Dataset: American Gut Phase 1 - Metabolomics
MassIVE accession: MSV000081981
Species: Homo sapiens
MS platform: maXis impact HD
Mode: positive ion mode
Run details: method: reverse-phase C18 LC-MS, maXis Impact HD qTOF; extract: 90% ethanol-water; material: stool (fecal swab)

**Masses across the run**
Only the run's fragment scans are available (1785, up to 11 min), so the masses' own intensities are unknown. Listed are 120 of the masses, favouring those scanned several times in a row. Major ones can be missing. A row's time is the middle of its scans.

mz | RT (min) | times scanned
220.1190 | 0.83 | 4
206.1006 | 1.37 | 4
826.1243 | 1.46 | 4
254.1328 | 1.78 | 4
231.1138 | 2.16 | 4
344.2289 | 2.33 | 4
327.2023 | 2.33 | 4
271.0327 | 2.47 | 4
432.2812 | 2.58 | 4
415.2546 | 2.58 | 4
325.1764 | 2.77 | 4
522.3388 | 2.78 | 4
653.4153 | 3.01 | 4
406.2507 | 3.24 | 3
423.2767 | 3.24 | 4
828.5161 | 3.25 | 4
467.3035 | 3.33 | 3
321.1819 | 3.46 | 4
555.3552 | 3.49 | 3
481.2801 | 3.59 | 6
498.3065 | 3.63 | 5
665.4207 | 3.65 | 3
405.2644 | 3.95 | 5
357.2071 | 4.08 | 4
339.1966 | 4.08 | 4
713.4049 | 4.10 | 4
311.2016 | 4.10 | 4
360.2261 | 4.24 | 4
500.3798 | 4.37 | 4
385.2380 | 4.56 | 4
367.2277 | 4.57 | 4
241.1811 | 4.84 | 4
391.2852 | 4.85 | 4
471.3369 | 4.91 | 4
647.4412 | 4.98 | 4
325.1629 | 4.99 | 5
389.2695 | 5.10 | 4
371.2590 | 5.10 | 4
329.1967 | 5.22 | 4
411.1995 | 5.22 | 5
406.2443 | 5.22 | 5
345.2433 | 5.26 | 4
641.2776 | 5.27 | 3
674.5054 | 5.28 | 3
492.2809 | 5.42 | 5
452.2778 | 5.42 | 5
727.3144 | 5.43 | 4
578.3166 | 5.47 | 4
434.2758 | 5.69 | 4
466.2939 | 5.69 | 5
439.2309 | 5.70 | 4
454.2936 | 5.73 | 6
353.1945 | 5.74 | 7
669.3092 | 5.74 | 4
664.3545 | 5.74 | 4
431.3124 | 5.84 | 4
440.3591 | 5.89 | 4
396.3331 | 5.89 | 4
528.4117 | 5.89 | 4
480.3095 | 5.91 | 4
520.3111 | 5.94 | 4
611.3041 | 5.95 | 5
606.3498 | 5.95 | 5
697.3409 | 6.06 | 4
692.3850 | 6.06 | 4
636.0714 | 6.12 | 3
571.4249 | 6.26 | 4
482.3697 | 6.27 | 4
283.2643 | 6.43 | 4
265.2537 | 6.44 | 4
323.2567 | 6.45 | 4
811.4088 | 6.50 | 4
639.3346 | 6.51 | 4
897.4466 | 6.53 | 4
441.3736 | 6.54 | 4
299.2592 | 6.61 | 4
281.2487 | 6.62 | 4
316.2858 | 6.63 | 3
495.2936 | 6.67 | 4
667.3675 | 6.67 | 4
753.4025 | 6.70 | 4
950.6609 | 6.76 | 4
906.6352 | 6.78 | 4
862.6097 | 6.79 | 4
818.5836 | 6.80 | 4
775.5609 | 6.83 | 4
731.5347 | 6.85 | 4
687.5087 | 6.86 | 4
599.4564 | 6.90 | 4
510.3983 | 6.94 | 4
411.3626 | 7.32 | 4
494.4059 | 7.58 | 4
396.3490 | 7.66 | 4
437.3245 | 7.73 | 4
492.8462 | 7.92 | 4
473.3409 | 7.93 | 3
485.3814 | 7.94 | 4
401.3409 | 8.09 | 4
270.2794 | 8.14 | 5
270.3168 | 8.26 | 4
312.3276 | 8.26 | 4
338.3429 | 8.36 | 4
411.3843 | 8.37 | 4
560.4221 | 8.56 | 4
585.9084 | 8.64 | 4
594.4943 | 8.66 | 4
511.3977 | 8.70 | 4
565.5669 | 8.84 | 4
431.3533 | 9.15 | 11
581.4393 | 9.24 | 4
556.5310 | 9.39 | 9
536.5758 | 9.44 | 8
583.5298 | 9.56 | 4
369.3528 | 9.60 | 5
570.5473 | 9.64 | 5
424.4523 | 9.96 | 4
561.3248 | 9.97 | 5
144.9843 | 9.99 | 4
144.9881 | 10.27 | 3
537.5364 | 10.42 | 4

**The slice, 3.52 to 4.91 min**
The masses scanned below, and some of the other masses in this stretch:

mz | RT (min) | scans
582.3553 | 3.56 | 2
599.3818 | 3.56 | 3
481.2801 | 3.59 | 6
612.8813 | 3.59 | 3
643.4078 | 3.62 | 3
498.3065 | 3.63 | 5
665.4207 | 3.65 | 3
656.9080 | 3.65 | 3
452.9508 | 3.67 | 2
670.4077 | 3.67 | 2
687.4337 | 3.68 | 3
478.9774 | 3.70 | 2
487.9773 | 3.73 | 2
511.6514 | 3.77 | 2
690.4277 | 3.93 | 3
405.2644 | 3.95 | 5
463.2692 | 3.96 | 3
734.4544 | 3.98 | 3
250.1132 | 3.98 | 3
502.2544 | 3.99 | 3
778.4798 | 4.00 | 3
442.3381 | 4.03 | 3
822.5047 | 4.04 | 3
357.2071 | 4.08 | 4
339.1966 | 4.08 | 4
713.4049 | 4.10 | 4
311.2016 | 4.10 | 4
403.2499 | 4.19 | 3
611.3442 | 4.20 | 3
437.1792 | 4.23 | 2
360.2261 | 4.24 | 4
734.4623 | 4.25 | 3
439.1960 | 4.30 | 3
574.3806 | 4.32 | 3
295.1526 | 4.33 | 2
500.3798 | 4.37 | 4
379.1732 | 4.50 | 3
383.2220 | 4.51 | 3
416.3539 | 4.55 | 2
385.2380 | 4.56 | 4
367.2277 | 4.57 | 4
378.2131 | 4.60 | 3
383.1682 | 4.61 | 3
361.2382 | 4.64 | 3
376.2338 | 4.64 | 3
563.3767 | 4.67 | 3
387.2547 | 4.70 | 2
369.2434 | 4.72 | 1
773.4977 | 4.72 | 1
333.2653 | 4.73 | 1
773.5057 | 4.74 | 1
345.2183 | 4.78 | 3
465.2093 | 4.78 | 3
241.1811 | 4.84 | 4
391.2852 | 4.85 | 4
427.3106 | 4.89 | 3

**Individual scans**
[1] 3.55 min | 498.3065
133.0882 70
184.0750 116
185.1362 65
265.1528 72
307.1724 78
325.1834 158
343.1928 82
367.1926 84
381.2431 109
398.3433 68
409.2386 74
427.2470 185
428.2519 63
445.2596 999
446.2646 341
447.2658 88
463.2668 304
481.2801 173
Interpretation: C26H44NO8+; most likely C26H40O8 as [M+NH4]+. No structure assigned. A better scan would help confirm this.
Peak assignments: 367.1926 C23H27O4+; 381.2431 C25H33O3+; 409.2386 C26H33O4+; 427.2470 C26H35O5+; 445.2596 C26H37O6+ loss of 2 H2O + NH3; 481.2801 C26H41O8+ loss of NH3

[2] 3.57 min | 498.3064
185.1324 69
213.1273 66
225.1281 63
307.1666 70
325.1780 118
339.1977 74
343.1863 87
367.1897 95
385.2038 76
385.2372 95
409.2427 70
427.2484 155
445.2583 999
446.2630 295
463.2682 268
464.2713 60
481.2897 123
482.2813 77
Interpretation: C26H44NO8+; most likely C26H40O8 as [M+NH4]+. No structure assigned. A better scan would help confirm this.
Peak assignments: 185.1324 C14H17+; 213.1273 C15H17O+; 225.1281 C16H17O+; 367.1897 C23H27O4+; 385.2038 C23H29O5+; 385.2372 C24H33O4+; 427.2484 C26H35O5+; 445.2583 C26H37O6+ loss of 2 H2O + NH3; 463.2682 C26H39O7+ loss of H2O + NH3

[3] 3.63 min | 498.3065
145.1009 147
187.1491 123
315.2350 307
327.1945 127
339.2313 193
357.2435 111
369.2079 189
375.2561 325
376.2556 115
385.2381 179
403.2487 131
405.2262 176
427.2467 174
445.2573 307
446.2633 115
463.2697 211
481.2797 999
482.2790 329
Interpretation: Ion formula probably C26H44NO8+.
Peak assignments: 145.1009 C11H13+; 187.1491 C14H19+; 315.2350 C21H31O2+; 339.2313 C23H31O2+; 357.2435 C23H33O3+; 369.2079 C23H29O4+; 375.2561 C23H35O4+; 385.2381 C24H33O4+; 403.2487 C24H35O5+; 405.2262 C23H33O6+; 427.2467 C26H35O5+; 445.2573 C26H37O6+ loss of 2 H2O + NH3; 463.2697 C26H39O7+ loss of H2O + NH3; 481.2797 C26H41O8+ loss of NH3; 482.2790 C25H40NO8+ loss of CH4

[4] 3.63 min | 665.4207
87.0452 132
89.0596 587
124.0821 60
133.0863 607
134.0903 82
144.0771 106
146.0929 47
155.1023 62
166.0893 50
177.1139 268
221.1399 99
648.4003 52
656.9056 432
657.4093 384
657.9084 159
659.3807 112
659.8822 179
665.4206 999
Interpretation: Small ions: 89.0596 C4H9O2+, 87.0452 C4H7O2+. Commonly read as 89.0596 (polyethylene glycol unit), though other structures fit. No formula scored well. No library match.

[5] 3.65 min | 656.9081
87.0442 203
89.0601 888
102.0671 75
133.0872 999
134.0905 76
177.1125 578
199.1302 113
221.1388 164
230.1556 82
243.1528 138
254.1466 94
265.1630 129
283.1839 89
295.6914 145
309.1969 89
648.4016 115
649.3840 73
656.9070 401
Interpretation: Small ions: 89.0601 C4H9O2+, 87.0442 C4H7O2+. Commonly read as 89.0601 (polyethylene glycol unit), though other structures fit. No formula scored well. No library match.

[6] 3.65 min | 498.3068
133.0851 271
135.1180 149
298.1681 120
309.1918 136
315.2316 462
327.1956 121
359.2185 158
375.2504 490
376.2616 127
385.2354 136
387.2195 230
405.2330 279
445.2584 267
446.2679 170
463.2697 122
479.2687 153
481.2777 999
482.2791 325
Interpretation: Ion formula probably C26H44NO8+. A better scan would help confirm this.

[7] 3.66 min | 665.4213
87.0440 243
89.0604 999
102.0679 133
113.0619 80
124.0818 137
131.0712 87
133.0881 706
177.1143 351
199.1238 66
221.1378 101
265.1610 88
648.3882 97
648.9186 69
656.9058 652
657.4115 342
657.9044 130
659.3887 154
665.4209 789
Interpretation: Ion formula probably C32H66KO11+. A better scan would help confirm this. Much of the strong signal is not assigned to this ion.

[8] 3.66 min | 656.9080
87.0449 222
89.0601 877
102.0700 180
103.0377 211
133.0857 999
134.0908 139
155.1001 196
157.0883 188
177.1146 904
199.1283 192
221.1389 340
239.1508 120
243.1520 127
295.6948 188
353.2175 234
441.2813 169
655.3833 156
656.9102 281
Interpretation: Small ions: 89.0601 C4H9O2+, 87.0449 C4H7O2+. Commonly read as 89.0601 (polyethylene glycol unit), though other structures fit. No formula scored well. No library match.

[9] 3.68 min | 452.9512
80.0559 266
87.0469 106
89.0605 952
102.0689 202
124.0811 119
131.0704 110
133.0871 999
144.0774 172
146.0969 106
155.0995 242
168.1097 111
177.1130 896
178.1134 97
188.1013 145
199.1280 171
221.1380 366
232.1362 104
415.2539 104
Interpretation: Small ions: 146.0969 C10H12N+, 89.0605 C4H9O2+. Commonly read as 89.0605 (polyethylene glycol unit), though other structures fit. No formula scored well. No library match.

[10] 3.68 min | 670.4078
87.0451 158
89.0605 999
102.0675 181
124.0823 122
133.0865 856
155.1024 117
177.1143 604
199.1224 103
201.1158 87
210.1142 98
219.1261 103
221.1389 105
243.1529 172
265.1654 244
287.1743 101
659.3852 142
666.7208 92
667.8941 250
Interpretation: Ion formula probably C31H60NO14+. A better scan would help confirm this.
Peak assignments: 87.0451 C4H7O2+; 89.0605 C4H9O2+; 177.1143 C11H15NO+•; 210.1142 C11H16NO3+; 219.1261 C13H17NO2+•; 221.1389 C10H21O5+; 265.1654 C12H25O6+

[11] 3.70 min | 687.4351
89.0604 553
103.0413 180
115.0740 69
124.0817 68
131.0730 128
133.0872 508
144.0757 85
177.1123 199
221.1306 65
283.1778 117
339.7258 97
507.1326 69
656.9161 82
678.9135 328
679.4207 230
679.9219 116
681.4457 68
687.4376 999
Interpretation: Small ions: 89.0604 C4H9O2+. Commonly read as 89.0604 (polyethylene glycol unit), though other structures fit. No formula scored well. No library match.

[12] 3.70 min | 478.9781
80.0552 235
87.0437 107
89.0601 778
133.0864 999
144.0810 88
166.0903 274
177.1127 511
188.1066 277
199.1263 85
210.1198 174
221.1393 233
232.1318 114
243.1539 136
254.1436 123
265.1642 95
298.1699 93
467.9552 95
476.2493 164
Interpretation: Small ions: 144.0810 C10H10N+, 89.0601 C4H9O2+, 87.0437 C4H7O2+. Commonly read as 89.0601 (polyethylene glycol unit), though other structures fit. No formula scored well. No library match.

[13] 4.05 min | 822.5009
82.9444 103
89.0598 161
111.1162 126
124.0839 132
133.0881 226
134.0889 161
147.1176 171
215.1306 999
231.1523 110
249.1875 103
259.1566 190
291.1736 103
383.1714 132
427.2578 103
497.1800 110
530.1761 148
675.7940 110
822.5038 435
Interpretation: Ion formula probably C37H76NO18+. A better scan would help confirm this.
Peak assignments: 89.0598 C4H9O2+; 111.1162 C8H15+; 147.1176 C11H15+; 215.1306 C14H17NO+•; 249.1875 C16H25O2+; 259.1566 C13H23O5+; 291.1736 C21H23O+; 383.1714 C19H27O8+; 822.5038 C37H76NO18+ precursor

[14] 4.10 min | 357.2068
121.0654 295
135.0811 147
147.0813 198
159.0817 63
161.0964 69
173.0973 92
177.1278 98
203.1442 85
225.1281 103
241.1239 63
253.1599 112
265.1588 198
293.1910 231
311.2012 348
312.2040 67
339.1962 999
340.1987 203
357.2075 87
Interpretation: The ion is C22H29O4+. Class: Steroids and steroid derivatives.
Peak assignments: 121.0654 C8H9O+; 135.0811 C9H11O+; 147.0813 C10H11O+; 159.0817 C11H11O+; 161.0964 C11H13O+; 173.0973 C12H13O+; 177.1278 C12H17O+; 203.1442 C14H19O+; 225.1281 C16H17O+; 241.1239 C16H17O2+; 253.1599 C18H21O+; 265.1588 C19H21O+ loss of C3H8O3; 293.1910 C21H25O+ loss of CH2O2 + H2O; 311.2012 C21H27O2+ loss of CH2O2; 339.1962 C22H27O3+ loss of H2O; 357.2075 C22H29O4+ precursor

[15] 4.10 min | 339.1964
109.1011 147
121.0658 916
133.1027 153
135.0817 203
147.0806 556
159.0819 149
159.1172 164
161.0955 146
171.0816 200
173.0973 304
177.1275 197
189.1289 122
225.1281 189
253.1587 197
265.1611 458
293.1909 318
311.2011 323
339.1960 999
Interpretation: The ion is C22H27O3+. Class: Steroids and steroid derivatives.
Peak assignments: 109.1011 C8H13+; 121.0658 C8H9O+; 135.0817 C9H11O+; 147.0806 C10H11O+; 159.0819 C11H11O+; 159.1172 C12H15+; 171.0816 C12H11O+; 173.0973 C12H13O+; 177.1275 C12H17O+; 189.1289 C13H17O+; 225.1281 C16H17O+; 253.1587 C18H21O+ loss of C4H6O2; 265.1611 C19H21O+ loss of C3H6O2; 293.1909 C21H25O+ loss of CH2O2; 311.2011 C21H27O2+ loss of CO; 339.1960 C22H27O3+ precursor

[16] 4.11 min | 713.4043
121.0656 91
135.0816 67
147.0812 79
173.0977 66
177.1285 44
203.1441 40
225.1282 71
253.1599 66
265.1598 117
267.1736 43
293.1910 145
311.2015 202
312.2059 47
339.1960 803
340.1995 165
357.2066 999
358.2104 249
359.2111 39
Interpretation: The ion is C44H57O8+. Class: Steroids and steroid derivatives.
Peak assignments: 121.0656 C8H9O+; 135.0816 C9H11O+; 147.0812 C10H11O+; 173.0977 C12H13O+; 177.1285 C12H17O+; 225.1282 C16H17O+; 253.1599 C18H21O+; 265.1598 C19H21O+; 267.1736 C19H23O+; 293.1910 C21H25O+; 311.2015 C21H27O2+; 339.1960 C22H27O3+; 357.2066 C22H29O4+

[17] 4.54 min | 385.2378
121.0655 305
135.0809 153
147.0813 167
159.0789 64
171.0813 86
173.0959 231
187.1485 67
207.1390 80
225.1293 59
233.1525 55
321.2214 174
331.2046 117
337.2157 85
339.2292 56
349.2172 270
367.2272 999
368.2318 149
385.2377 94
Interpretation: The ion is C24H33O4+.
Peak assignments: 121.0655 C8H9O+; 135.0809 C9H11O+; 147.0813 C10H11O+; 171.0813 C12H11O+; 173.0959 C12H13O+; 187.1485 C14H19+; 207.1390 C13H19O2+; 225.1293 C16H17O+; 321.2214 C23H29O+ loss of CH2O2 + H2O; 331.2046 C24H27O+ loss of 3 H2O; 337.2157 C23H29O2+ loss of CH4O2; 349.2172 C24H29O2+ loss of 2 H2O; 367.2272 C24H31O3+ loss of H2O; 385.2377 C24H33O4+ precursor

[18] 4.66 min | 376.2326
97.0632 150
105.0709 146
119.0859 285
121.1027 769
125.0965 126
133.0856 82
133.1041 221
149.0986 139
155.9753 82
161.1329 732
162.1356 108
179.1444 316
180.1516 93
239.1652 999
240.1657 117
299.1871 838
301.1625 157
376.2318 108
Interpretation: C18H34NO7+; most likely C18H30O7 as [M+NH4]+. No structure assigned.
Peak assignments: 105.0709 C8H9+; 119.0859 C9H11+; 121.1027 C9H13+; 125.0965 C8H13O+; 161.1329 C12H17+; 179.1444 C12H19O+; 239.1652 C14H23O3+; 299.1871 C16H27O5+ loss of C2H7NO2; 376.2318 C18H34NO7+ precursor

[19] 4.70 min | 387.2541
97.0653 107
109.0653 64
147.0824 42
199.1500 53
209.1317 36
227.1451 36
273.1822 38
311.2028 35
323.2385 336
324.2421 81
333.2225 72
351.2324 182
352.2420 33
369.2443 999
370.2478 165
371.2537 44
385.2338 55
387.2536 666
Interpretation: The ion is C24H35O4+. Class: Steroids and steroid derivatives.
Peak assignments: 97.0653 C6H9O+; 109.0653 C7H9O+; 199.1500 C15H19+; 323.2385 C23H31O+ loss of CH2O2 + H2O; 333.2225 C24H29O+ loss of 3 H2O; 351.2324 C24H31O2+ loss of 2 H2O; 369.2443 C24H33O3+ loss of H2O; 387.2536 C24H35O4+ precursor

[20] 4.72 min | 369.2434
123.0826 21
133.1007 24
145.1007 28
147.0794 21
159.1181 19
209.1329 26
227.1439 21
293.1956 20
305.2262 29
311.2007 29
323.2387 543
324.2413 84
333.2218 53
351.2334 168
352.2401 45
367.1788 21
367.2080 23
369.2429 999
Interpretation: The ion is C24H33O3+.
Peak assignments: 145.1007 C11H13+; 209.1329 C16H17+; 305.2262 C23H29+ loss of CH2O2 + H2O; 311.2007 C21H27O2+ loss of C3H6O; 323.2387 C23H31O+ loss of CH2O2; 333.2218 C24H29O+ loss of 2 H2O; 351.2334 C24H31O2+ loss of H2O; 369.2429 C24H33O3+ precursor

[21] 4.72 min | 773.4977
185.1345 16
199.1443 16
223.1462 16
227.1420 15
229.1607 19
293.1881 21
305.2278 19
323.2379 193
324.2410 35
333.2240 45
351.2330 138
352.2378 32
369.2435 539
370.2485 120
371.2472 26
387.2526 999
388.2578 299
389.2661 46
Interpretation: The ion is C48H69O8+. Class: Steroids and steroid derivatives.
Peak assignments: 323.2379 C23H31O+; 333.2240 C24H29O+; 351.2330 C24H31O2+; 369.2435 C24H33O3+; 387.2526 C24H35O4+

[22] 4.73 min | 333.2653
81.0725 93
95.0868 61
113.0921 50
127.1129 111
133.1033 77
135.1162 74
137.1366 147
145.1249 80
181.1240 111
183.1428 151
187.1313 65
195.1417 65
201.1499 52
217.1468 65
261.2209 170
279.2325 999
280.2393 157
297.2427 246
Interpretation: C18H37O5+; most likely C18H36O5 as [M+H]+. No structure assigned. Class: Fatty Acyls.
Peak assignments: 95.0868 C7H11+; 127.1129 C8H15O+; 135.1162 C10H15+; 181.1240 C11H17O2+; 201.1499 C11H21O3+; 261.2209 C18H29O+; 279.2325 C18H31O2+ loss of 3 H2O; 297.2427 C18H33O3+ loss of 2 H2O
Possible structures for C18H36O5 [M+H]+ (probability): 10,11,12-trihydroxyoctadecanoic acid, CCCCCCC(O)C(O)C(O)CCCCCCCCC(=O)O 0.09; 9,11,12-trihydroxyoctadecanoic acid, CCCCCCC(O)C(O)CC(O)CCCCCCCC(=O)O 0.04; 9,10,12-trihydroxyoctadecanoic acid, CCCCCCC(O)CC(O)C(O)CCCCCCCC(=O)O 0.04; Isophloionolic acid, O=C(O)CCCCCCCC(O)C(O)CCCCCCCCO 0.03; something else 0.80

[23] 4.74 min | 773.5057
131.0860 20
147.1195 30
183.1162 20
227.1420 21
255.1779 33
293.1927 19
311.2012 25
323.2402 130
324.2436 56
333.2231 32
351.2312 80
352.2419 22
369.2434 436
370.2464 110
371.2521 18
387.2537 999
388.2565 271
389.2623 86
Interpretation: The ion is C48H69O8+. Class: Steroids and steroid derivatives.
Peak assignments: 323.2402 C23H31O+; 351.2312 C24H31O2+; 369.2434 C24H33O3+; 387.2537 C24H35O4+

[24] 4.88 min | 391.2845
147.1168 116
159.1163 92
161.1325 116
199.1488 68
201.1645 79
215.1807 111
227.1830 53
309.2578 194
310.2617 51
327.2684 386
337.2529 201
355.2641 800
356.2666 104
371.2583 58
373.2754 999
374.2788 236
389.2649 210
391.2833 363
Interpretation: The ion is C24H39O4+.
Peak assignments: 147.1168 C11H15+; 159.1163 C12H15+; 161.1325 C12H17+; 199.1488 C15H19+; 201.1645 C15H21+; 215.1807 C16H23+; 309.2578 C23H33+; 327.2684 C23H35O+ loss of CH2O2 + H2O; 337.2529 C24H33O+ loss of 3 H2O; 355.2641 C24H35O2+ loss of 2 H2O; 373.2754 C24H37O3+ loss of H2O; 391.2833 C24H39O4+ precursor

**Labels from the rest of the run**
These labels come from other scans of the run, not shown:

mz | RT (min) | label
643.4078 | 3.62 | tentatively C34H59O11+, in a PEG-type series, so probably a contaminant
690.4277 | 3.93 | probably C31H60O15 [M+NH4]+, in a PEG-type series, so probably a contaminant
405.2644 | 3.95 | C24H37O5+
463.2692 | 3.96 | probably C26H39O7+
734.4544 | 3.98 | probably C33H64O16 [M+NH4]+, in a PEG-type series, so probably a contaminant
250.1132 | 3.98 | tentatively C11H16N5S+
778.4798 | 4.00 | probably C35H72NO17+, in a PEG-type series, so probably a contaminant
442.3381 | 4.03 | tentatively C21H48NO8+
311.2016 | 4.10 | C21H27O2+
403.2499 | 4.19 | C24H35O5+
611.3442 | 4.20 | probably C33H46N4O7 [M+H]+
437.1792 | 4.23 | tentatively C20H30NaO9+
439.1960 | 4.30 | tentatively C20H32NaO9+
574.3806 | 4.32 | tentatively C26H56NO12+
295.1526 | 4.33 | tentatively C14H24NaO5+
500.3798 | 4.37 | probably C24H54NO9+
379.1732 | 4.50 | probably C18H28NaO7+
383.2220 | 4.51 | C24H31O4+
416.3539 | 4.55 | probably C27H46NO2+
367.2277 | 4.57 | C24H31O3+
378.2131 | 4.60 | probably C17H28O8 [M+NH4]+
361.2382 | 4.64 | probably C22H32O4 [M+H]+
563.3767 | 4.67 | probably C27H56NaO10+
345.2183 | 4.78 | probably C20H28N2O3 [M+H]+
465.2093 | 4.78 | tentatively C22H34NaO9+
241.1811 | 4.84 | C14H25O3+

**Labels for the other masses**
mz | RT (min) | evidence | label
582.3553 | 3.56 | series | probably a PEG-type polymer or detergent, in a series with steps of C2H4O
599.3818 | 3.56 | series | probably a PEG-type polymer or detergent, in a series with steps of C2H4O
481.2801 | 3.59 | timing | probably [M+H]+ of the molecule that gives 498.3065 (C26H40O8)
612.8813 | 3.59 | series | probably a PEG-type polymer or detergent, in a series with steps of C2H4O
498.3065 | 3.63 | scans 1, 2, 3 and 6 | probably C26H40O8 [M+NH4]+
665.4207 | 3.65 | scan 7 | tentatively C32H66KO11+ (the spectrum may be mixed), in a PEG-type series, so probably a contaminant
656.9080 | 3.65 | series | probably a PEG-type polymer or detergent, in a series with steps of C2H4O
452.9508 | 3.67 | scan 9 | unknown
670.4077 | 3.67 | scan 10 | tentatively C31H60NO14+, in a PEG-type series, so probably a contaminant
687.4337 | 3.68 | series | probably a PEG-type polymer or detergent, in a series with steps of C2H4O
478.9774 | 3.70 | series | probably a PEG-type polymer or detergent, in a series with steps of C2H4O
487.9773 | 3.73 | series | probably a PEG-type polymer or detergent, in a series with steps of C2H4O
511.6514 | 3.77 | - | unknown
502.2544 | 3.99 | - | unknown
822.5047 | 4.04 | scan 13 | tentatively C37H76NO18+, in a PEG-type series, so probably a contaminant
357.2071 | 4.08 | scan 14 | C22H29O4+
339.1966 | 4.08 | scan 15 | C22H27O3+
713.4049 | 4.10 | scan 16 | C44H57O8+
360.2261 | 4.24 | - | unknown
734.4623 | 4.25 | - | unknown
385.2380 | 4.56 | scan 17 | C24H33O4+
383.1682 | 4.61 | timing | probably [M+Na]+ of the molecule that gives 378.2131 (C17H28O8)
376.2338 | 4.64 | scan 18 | probably C18H30O7 [M+NH4]+
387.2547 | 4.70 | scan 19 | C24H35O4+
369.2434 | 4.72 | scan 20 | C24H33O3+
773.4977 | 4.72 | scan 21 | C48H69O8+
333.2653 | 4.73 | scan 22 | probably C18H36O5 [M+H]+
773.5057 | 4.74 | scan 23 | C48H69O8+
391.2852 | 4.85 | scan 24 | C24H39O4+
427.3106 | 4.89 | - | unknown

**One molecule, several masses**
- At 3.63 min, 2 masses probably come from one molecule, C26H40O8: 498.3065 [M+NH4]+ and 481.2801 [M+H]+.
- At 4.60 min, 2 masses probably come from one molecule, C17H28O8: 378.2131 [M+NH4]+ and 383.1682 [M+Na]+.